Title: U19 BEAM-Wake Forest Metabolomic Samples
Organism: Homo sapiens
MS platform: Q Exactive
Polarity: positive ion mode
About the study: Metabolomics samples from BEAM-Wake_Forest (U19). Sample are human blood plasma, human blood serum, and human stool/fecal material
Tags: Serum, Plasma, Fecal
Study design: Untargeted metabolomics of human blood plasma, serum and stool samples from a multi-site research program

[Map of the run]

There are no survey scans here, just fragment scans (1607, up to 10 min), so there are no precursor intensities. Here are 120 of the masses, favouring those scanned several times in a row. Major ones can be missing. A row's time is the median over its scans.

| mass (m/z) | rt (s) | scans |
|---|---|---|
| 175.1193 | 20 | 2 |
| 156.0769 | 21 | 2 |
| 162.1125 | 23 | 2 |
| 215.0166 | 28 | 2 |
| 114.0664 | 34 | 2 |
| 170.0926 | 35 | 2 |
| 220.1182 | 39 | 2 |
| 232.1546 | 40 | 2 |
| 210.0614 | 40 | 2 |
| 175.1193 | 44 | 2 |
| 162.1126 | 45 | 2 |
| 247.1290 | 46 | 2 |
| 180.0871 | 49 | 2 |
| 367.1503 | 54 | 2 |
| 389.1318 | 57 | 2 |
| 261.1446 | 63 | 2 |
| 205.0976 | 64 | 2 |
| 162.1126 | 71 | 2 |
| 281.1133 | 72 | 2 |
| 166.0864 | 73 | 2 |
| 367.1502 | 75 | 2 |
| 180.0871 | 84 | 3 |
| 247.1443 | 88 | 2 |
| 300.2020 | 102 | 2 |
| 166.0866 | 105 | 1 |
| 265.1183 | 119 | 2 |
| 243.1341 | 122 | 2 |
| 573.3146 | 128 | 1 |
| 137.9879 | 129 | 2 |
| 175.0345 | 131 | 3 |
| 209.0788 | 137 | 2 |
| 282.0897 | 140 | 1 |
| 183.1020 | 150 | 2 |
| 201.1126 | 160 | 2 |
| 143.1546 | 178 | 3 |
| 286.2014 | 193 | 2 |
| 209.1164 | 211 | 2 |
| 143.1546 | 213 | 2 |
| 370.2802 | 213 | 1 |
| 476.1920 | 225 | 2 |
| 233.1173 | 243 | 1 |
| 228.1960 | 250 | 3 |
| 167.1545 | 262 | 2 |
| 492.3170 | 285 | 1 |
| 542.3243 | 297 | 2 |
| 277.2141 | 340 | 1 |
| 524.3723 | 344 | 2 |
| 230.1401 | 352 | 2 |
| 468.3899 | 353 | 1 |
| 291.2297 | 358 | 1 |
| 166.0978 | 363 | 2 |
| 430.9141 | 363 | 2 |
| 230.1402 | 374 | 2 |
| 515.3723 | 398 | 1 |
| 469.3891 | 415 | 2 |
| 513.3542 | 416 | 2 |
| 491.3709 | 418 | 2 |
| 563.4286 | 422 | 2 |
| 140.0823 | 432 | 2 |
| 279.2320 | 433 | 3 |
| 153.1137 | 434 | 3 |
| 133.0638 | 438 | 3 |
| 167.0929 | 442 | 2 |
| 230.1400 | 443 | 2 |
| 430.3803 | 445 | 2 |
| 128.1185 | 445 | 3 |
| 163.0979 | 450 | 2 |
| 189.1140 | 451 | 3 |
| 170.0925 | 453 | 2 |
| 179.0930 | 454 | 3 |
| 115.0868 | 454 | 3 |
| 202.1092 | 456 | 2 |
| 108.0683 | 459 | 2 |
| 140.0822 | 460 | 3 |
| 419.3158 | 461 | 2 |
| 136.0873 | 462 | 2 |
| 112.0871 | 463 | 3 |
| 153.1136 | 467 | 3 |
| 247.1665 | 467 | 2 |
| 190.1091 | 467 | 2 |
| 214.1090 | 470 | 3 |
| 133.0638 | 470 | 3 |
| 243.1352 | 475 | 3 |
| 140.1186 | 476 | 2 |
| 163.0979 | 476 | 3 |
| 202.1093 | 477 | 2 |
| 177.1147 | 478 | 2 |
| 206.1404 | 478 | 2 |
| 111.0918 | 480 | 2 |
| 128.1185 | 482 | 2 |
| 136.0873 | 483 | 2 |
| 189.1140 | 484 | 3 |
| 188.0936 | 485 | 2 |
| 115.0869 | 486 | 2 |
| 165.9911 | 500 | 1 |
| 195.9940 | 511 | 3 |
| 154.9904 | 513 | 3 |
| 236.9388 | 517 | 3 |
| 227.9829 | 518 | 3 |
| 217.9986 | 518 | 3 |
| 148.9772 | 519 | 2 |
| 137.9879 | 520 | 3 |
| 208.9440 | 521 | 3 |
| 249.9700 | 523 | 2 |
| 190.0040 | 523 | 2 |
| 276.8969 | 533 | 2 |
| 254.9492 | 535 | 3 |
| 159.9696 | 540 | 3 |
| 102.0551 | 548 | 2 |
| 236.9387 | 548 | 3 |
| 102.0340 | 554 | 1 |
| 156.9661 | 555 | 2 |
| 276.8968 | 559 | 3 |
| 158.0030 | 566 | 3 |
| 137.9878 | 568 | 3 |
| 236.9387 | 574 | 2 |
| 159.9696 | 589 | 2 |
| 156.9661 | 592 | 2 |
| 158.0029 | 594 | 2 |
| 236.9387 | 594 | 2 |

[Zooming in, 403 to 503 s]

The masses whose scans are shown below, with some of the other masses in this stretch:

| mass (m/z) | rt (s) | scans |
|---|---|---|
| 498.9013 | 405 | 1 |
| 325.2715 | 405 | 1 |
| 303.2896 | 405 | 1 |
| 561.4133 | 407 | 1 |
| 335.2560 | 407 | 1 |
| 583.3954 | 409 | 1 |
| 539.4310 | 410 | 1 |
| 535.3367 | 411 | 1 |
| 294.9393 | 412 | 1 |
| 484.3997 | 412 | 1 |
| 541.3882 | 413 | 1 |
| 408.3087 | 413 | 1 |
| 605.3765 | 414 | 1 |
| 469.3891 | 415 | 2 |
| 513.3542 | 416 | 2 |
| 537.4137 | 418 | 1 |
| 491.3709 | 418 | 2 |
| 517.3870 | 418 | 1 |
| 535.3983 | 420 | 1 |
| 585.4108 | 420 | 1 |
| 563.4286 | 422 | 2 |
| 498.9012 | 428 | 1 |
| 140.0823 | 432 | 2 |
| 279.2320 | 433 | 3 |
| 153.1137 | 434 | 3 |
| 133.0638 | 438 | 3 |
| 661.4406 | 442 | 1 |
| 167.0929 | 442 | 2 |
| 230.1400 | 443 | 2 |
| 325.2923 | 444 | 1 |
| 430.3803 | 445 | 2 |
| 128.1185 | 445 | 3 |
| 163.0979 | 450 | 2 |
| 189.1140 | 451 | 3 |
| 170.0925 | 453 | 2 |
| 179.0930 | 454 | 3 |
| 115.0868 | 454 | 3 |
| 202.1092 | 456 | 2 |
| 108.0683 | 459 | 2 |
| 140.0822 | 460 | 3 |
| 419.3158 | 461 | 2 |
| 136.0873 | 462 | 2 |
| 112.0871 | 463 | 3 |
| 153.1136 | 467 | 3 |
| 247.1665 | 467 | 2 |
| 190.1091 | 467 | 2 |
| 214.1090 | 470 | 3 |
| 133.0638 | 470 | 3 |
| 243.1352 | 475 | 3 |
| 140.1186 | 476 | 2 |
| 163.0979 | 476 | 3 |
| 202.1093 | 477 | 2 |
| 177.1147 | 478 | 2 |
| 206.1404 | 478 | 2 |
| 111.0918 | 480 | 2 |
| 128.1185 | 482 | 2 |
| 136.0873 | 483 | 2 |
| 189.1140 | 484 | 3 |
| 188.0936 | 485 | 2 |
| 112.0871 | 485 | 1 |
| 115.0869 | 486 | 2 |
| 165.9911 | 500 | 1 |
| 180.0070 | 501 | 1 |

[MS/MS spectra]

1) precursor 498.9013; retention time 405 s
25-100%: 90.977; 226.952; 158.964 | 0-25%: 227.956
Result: Likely salt cluster ion.

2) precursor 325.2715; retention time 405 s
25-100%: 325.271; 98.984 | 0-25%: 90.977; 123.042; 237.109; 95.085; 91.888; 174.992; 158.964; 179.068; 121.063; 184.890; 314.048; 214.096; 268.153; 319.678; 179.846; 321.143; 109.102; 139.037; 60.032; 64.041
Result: Ion formula C18H38NaO3+; adduct and structure open. This ion alone may not settle the call.

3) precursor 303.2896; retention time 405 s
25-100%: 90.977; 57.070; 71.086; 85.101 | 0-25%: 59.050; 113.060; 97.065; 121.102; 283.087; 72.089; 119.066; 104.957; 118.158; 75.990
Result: Ion formula C18H39O3+; adduct and structure open. Likely class: Organooxygen compounds.
Peak formulas, by exact mass: m/z 57.070 C4H9+ | m/z 59.050 C3H7O+ | m/z 71.086 C5H11+ | m/z 85.101 C6H13+ | m/z 97.065 C6H9O+ | m/z 121.102 C9H13+

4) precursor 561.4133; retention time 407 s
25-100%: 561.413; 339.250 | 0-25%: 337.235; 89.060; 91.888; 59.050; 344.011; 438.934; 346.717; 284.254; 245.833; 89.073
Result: Tentative composition C32H58NaO6+. A better scan would help confirm this.
Peak formulas, by exact mass: m/z 59.050 C3H7O+ | m/z 337.235 C18H34NaO4+ | m/z 339.250 C18H36NaO4+ | m/z 561.413 precursor

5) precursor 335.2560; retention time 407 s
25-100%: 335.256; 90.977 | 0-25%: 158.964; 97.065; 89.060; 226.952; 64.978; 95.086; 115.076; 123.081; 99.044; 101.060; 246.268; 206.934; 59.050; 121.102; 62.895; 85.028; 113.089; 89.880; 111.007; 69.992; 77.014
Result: Ion formula C19H36NaO3+; adduct and structure open. This ion alone may not settle the call.

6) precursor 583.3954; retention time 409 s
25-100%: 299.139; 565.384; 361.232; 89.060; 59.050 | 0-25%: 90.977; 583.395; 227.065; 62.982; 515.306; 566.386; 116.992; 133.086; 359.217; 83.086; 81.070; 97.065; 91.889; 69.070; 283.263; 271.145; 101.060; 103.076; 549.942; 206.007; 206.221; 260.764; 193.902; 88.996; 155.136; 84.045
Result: Low-mass fragments fit 133.086 C6H13O3+, 103.076 C5H11O2+, 101.060 C5H9O2+, 97.065 C6H9O+, 89.060 C4H9O2+, 83.086 C6H11+, 81.070 C6H9+, 69.070 C5H9+, 59.050 C3H7O+.

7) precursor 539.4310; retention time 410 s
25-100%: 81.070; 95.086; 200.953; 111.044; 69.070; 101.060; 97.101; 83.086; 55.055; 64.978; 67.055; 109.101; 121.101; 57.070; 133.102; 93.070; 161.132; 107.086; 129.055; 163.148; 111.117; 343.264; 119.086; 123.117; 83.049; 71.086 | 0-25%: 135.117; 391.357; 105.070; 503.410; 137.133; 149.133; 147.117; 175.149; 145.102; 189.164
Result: Tentative composition C32H59O6+. This ion alone may not settle the call.
Peak formulas, by exact mass: m/z 55.055 C4H7+ | m/z 57.070 C4H9+ | m/z 67.055 C5H7+ | m/z 69.070 C5H9+ | m/z 71.086 C5H11+ | m/z 81.070 C6H9+ | m/z 83.049 C5H7O+ | m/z 83.086 C6H11+ | m/z 93.070 C7H9+ | m/z 95.086 C7H11+ | m/z 97.101 C7H13+ | m/z 101.060 C5H9O2+ | m/z 105.070 C8H9+ | m/z 107.086 C8H11+ | m/z 109.101 C8H13+ | m/z 111.044 C6H7O2+ | m/z 111.117 C8H15+ | m/z 119.086 C9H11+ | m/z 121.101 C9H13+ | m/z 123.117 C9H15+ | m/z 129.055 C6H9O3+ | m/z 133.102 C10H13+ | m/z 135.117 C10H15+ | m/z 137.133 C10H17+ | m/z 145.102 C11H13+ | m/z 147.117 C11H15+ | m/z 149.133 C11H17+ | m/z 161.132 C12H17+ | m/z 163.148 C12H19+ | m/z 175.149 C13H19+ | m/z 189.164 C14H21+ | m/z 391.357 C26H47O2+ | m/z 503.410 C32H55O4+ loss of 2 H2O

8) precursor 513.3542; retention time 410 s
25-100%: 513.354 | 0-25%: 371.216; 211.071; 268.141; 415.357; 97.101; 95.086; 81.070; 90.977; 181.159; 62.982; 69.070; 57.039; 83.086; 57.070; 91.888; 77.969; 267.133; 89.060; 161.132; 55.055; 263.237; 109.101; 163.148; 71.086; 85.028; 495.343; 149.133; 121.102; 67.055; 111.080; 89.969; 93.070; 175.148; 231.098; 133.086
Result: Tentative composition C27H49N2O7+. A better scan would help confirm this.
Peak formulas, by exact mass: m/z 55.055 C4H7+ | m/z 57.070 C4H9+ | m/z 67.055 C5H7+ | m/z 69.070 C5H9+ | m/z 71.086 C5H11+ | m/z 81.070 C6H9+ | m/z 83.086 C6H11+ | m/z 85.028 C4H5O2+ | m/z 93.070 C7H9+ | m/z 95.086 C7H11+ | m/z 97.101 C7H13+ | m/z 109.101 C8H13+ | m/z 111.080 C7H11O+ | m/z 121.102 C9H13+ | m/z 149.133 C11H17+ | m/z 161.132 C12H17+ | m/z 163.148 C12H19+ | m/z 175.148 C13H19+ | m/z 181.159 C12H21O+ | m/z 211.071 C9H11N2O4+ | m/z 231.098 C9H15N2O5+ | m/z 263.237 C18H31O+ | m/z 495.343 C27H47N2O6+ loss of H2O | m/z 513.354 precursor

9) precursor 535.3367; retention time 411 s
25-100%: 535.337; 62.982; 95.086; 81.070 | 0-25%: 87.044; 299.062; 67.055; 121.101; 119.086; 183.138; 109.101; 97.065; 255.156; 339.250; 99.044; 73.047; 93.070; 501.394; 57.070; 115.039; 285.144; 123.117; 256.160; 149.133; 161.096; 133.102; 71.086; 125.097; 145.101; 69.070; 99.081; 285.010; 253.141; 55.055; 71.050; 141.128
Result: Tentative composition C27H48N2NaO7+. This ion alone may not settle the call.
Peak formulas, by exact mass: m/z 55.055 C4H7+ | m/z 57.070 C4H9+ | m/z 67.055 C5H7+ | m/z 69.070 C5H9+ | m/z 71.050 C4H7O+ | m/z 71.086 C5H11+ | m/z 81.070 C6H9+ | m/z 87.044 C4H7O2+ | m/z 93.070 C7H9+ | m/z 95.086 C7H11+ | m/z 97.065 C6H9O+ | m/z 99.044 C5H7O2+ | m/z 99.081 C6H11O+ | m/z 109.101 C8H13+ | m/z 115.039 C5H7O3+ | m/z 119.086 C9H11+ | m/z 121.101 C9H13+ | m/z 123.117 C9H15+ | m/z 125.097 C8H13O+ | m/z 133.102 C10H13+ | m/z 141.128 C9H17O+ | m/z 145.101 C11H13+ | m/z 149.133 C11H17+ | m/z 161.096 C11H13O+ | m/z 183.138 C11H19O2+ | m/z 253.141 C12H22NaO4+ | m/z 535.337 precursor

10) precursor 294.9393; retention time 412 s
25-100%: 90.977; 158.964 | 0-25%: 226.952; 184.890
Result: Likely salt cluster ion.

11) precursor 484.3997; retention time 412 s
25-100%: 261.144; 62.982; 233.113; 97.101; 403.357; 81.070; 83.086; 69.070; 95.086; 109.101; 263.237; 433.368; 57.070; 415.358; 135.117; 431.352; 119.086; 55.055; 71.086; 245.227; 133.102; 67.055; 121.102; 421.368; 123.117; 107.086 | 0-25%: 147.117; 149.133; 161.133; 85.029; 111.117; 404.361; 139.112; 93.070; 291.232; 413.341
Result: Low-mass fragments fit 161.133 C12H17+, 149.133 C11H17+, 147.117 C11H15+, 139.112 C9H15O+, 135.117 C10H15+, 133.102 C10H13+, 123.117 C9H15+, 121.102 C9H13+, 119.086 C9H11+, 111.117 C8H15+, 109.101 C8H13+, 107.086 C8H11+, 97.101 C7H13+, 95.086 C7H11+, 93.070 C7H9+, 85.029 C4H5O2+, 83.086 C6H11+, 81.070 C6H9+, 71.086 C5H11+, 69.070 C5H9+, 67.055 C5H7+, 57.070 C4H9+, 55.055 C4H7+.

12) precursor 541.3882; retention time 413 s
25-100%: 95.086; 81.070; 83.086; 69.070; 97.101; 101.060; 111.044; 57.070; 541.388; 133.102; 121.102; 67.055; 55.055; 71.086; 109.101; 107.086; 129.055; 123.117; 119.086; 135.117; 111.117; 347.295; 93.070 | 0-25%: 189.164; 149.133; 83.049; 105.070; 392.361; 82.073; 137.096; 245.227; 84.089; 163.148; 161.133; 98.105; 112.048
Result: Formula candidates: C34H53O5+, score 0.58. Under C34H53O5+: fragments: 347.295 C23H39O2+, 245.227 C18H29+, 189.164 C14H21+, 163.148 C12H19+, 161.133 C12H17+, 149.133 C11H17+, 137.096 C9H13O+, 135.117 C10H15+, 133.102 C10H13+, 129.055 C6H9O3+, 123.117 C9H15+, 121.102 C9H13+, 119.086 C9H11+, 111.117 C8H15+, 111.044 C6H7O2+, 109.101 C8H13+, 107.086 C8H11+, 105.070 C8H9+, 101.060 C5H9O2+, 97.101 C7H13+, 95.086 C7H11+, 93.070 C7H9+, 83.086 C6H11+, 83.049 C5H7O+, 81.070 C6H9+, 71.086 C5H11+, 69.070 C5H9+, 67.055 C5H7+, 57.070 C4H9+, 55.055 C4H7+.

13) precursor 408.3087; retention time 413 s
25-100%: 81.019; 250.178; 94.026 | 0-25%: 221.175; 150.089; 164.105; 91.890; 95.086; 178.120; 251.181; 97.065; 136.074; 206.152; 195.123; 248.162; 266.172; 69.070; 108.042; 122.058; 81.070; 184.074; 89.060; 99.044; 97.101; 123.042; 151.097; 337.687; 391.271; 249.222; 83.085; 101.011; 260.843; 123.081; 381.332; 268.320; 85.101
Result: Low-mass fragments fit 99.044 C5H7O2+, 97.065 C6H9O+, 95.086 C7H11+, 89.060 C4H9O2+, 81.070 C6H9+, 69.070 C5H9+.

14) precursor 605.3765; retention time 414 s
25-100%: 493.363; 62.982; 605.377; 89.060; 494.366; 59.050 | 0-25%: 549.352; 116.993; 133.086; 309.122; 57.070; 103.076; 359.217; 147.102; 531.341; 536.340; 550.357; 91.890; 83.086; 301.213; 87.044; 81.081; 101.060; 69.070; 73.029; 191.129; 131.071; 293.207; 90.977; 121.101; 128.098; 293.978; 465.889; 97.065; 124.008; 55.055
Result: Low-mass fragments fit 147.102 C7H15O3+, 133.086 C6H13O3+, 103.076 C5H11O2+, 89.060 C4H9O2+, 83.086 C6H11+, 59.050 C3H7O+, 57.070 C4H9+.

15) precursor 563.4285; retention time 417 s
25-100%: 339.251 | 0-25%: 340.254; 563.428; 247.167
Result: Tentative composition C32H60NaO6+.
Peak formulas, by exact mass: m/z 247.167 C14H24NaO2+ | m/z 339.251 C18H36NaO4+ | m/z 563.428 precursor

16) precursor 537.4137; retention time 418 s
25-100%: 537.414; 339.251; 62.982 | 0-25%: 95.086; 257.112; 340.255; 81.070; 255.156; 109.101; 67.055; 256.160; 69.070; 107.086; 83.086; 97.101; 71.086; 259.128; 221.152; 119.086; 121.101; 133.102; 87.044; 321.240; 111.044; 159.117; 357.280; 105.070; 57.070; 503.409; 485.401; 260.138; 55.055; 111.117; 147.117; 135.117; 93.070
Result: Low-mass fragments fit 133.102 C10H13+, 121.101 C9H13+, 119.086 C9H11+, 111.044 C6H7O2+, 109.101 C8H13+, 107.086 C8H11+, 105.070 C8H9+, 97.101 C7H13+, 95.086 C7H11+, 87.044 C4H7O2+, 83.086 C6H11+, 81.070 C6H9+, 71.086 C5H11+, 69.070 C5H9+, 67.055 C5H7+, 57.070 C4H9+.

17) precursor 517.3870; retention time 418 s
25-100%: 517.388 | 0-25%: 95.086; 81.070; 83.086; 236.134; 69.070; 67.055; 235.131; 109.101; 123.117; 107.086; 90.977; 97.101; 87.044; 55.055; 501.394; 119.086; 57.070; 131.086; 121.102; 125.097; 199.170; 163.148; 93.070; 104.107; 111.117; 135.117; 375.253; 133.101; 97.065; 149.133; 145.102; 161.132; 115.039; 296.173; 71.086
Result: Tentative composition C30H54NaO5+.
Peak formulas, by exact mass: m/z 55.055 C4H7+ | m/z 57.070 C4H9+ | m/z 67.055 C5H7+ | m/z 69.070 C5H9+ | m/z 71.086 C5H11+ | m/z 81.070 C6H9+ | m/z 83.086 C6H11+ | m/z 87.044 C4H7O2+ | m/z 93.070 C7H9+ | m/z 95.086 C7H11+ | m/z 97.065 C6H9O+ | m/z 97.101 C7H13+ | m/z 107.086 C8H11+ | m/z 109.101 C8H13+ | m/z 111.117 C8H15+ | m/z 115.039 C5H7O3+ | m/z 119.086 C9H11+ | m/z 121.102 C9H13+ | m/z 123.117 C9H15+ | m/z 125.097 C8H13O+ | m/z 131.086 C10H11+ | m/z 133.101 C10H13+ | m/z 135.117 C10H15+ | m/z 145.102 C11H13+ | m/z 149.133 C11H17+ | m/z 161.132 C12H17+ | m/z 163.148 C12H19+ | m/z 199.170 C12H23O2+ | m/z 235.131 C12H20NaO3+ | m/z 517.388 precursor

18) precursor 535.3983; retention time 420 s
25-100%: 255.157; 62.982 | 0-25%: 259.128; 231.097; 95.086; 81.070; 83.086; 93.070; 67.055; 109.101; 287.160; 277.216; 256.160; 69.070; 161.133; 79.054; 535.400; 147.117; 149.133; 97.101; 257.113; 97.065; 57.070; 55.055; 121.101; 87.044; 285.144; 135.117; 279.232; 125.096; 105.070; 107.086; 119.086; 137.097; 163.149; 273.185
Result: Tentative composition C32H55O6+. This ion alone may not settle the call.

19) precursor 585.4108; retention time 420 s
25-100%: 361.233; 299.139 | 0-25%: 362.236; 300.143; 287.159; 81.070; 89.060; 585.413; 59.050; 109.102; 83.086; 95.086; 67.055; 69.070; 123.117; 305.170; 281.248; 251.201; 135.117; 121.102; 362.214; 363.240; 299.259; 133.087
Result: Tentative composition C31H57N2O8+. A better scan would help confirm this.

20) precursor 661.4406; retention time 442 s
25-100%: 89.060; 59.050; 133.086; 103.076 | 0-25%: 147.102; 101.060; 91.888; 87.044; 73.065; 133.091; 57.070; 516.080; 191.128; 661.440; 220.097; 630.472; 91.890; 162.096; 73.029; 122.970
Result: Low-mass fragments fit 147.102 C7H15O3+, 133.086 C6H13O3+, 103.076 C5H11O2+, 101.060 C5H9O2+, 89.060 C4H9O2+, 87.044 C4H7O2+, 73.065 C4H9O+, 73.029 C3H5O2+, 59.050 C3H7O+, 57.070 C4H9+.

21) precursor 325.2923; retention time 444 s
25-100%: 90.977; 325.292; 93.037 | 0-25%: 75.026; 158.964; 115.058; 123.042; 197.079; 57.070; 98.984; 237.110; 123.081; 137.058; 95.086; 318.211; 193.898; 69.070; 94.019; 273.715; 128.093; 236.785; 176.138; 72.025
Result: Low-mass fragments fit 123.081 C8H11O+, 95.086 C7H11+, 57.070 C4H9+.

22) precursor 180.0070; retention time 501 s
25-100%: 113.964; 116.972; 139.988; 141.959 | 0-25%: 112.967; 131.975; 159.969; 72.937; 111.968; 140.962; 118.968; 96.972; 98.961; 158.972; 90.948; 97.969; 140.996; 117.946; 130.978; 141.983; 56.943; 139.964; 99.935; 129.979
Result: Likely inorganic or metal-containing ion.

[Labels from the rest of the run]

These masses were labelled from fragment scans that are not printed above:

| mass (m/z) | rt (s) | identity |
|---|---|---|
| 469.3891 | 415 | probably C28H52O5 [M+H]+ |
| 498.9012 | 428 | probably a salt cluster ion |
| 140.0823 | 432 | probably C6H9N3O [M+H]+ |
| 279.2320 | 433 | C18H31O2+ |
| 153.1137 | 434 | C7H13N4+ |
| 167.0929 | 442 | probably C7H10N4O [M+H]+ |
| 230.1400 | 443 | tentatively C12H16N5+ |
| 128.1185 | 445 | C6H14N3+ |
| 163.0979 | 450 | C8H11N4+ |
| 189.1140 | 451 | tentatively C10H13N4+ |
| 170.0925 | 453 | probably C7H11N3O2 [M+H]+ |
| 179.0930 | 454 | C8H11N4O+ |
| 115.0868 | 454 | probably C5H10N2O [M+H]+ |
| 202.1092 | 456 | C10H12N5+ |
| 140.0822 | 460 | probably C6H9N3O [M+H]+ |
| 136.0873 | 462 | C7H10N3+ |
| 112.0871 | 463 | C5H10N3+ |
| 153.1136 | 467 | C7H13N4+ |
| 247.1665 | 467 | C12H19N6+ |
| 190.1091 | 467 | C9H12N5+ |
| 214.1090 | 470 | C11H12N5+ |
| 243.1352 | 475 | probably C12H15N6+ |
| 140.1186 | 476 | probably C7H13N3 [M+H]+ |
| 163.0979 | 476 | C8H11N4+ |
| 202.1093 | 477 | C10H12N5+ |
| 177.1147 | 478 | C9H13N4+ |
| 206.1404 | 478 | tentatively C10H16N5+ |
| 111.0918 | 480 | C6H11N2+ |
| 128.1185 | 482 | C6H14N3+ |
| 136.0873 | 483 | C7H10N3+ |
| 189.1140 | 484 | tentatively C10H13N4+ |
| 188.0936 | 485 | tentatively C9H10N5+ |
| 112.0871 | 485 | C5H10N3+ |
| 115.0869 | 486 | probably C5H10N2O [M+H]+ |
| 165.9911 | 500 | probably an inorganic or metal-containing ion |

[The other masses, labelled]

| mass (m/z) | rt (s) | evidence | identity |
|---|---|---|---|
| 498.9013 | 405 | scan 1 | probably a salt cluster ion |
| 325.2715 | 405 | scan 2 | probably C18H38NaO3+ |
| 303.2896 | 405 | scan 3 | C18H39O3+ |
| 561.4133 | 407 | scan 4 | tentatively C32H58NaO6+ |
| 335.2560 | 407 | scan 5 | probably C19H36NaO3+ |
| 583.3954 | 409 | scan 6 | unlabelled |
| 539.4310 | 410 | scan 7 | tentatively C32H59O6+ |
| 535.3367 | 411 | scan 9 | tentatively C27H48N2NaO7+ |
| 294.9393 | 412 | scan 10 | probably a salt cluster ion |
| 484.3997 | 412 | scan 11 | unlabelled |
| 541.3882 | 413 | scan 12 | unlabelled |
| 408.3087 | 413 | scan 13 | unlabelled |
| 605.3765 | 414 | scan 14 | unlabelled |
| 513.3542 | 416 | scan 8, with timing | tentatively C27H49N2O7+, though it may just be [M+2Na-H]+ of the molecule that gives 469.3891 (C28H52O5) |
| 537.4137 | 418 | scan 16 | unlabelled |
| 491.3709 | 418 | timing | probably [M+Na]+ of the molecule that gives 469.3891 (C28H52O5) |
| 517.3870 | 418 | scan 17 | tentatively C30H54NaO5+ |
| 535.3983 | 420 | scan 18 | tentatively C32H55O6+ |
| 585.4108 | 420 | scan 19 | tentatively C31H57N2O8+ |
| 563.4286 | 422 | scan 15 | tentatively C32H60NaO6+ |
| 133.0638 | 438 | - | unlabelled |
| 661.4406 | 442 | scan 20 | unlabelled |
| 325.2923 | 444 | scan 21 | unlabelled |
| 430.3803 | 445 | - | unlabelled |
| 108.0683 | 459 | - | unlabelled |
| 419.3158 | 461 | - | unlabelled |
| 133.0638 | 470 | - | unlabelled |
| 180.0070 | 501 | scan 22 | probably an inorganic or metal-containing ion |

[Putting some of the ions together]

- At 415 s, 2 masses probably come from one molecule, C28H52O5: 469.3891 [M+H]+ and 491.3709 [M+Na]+.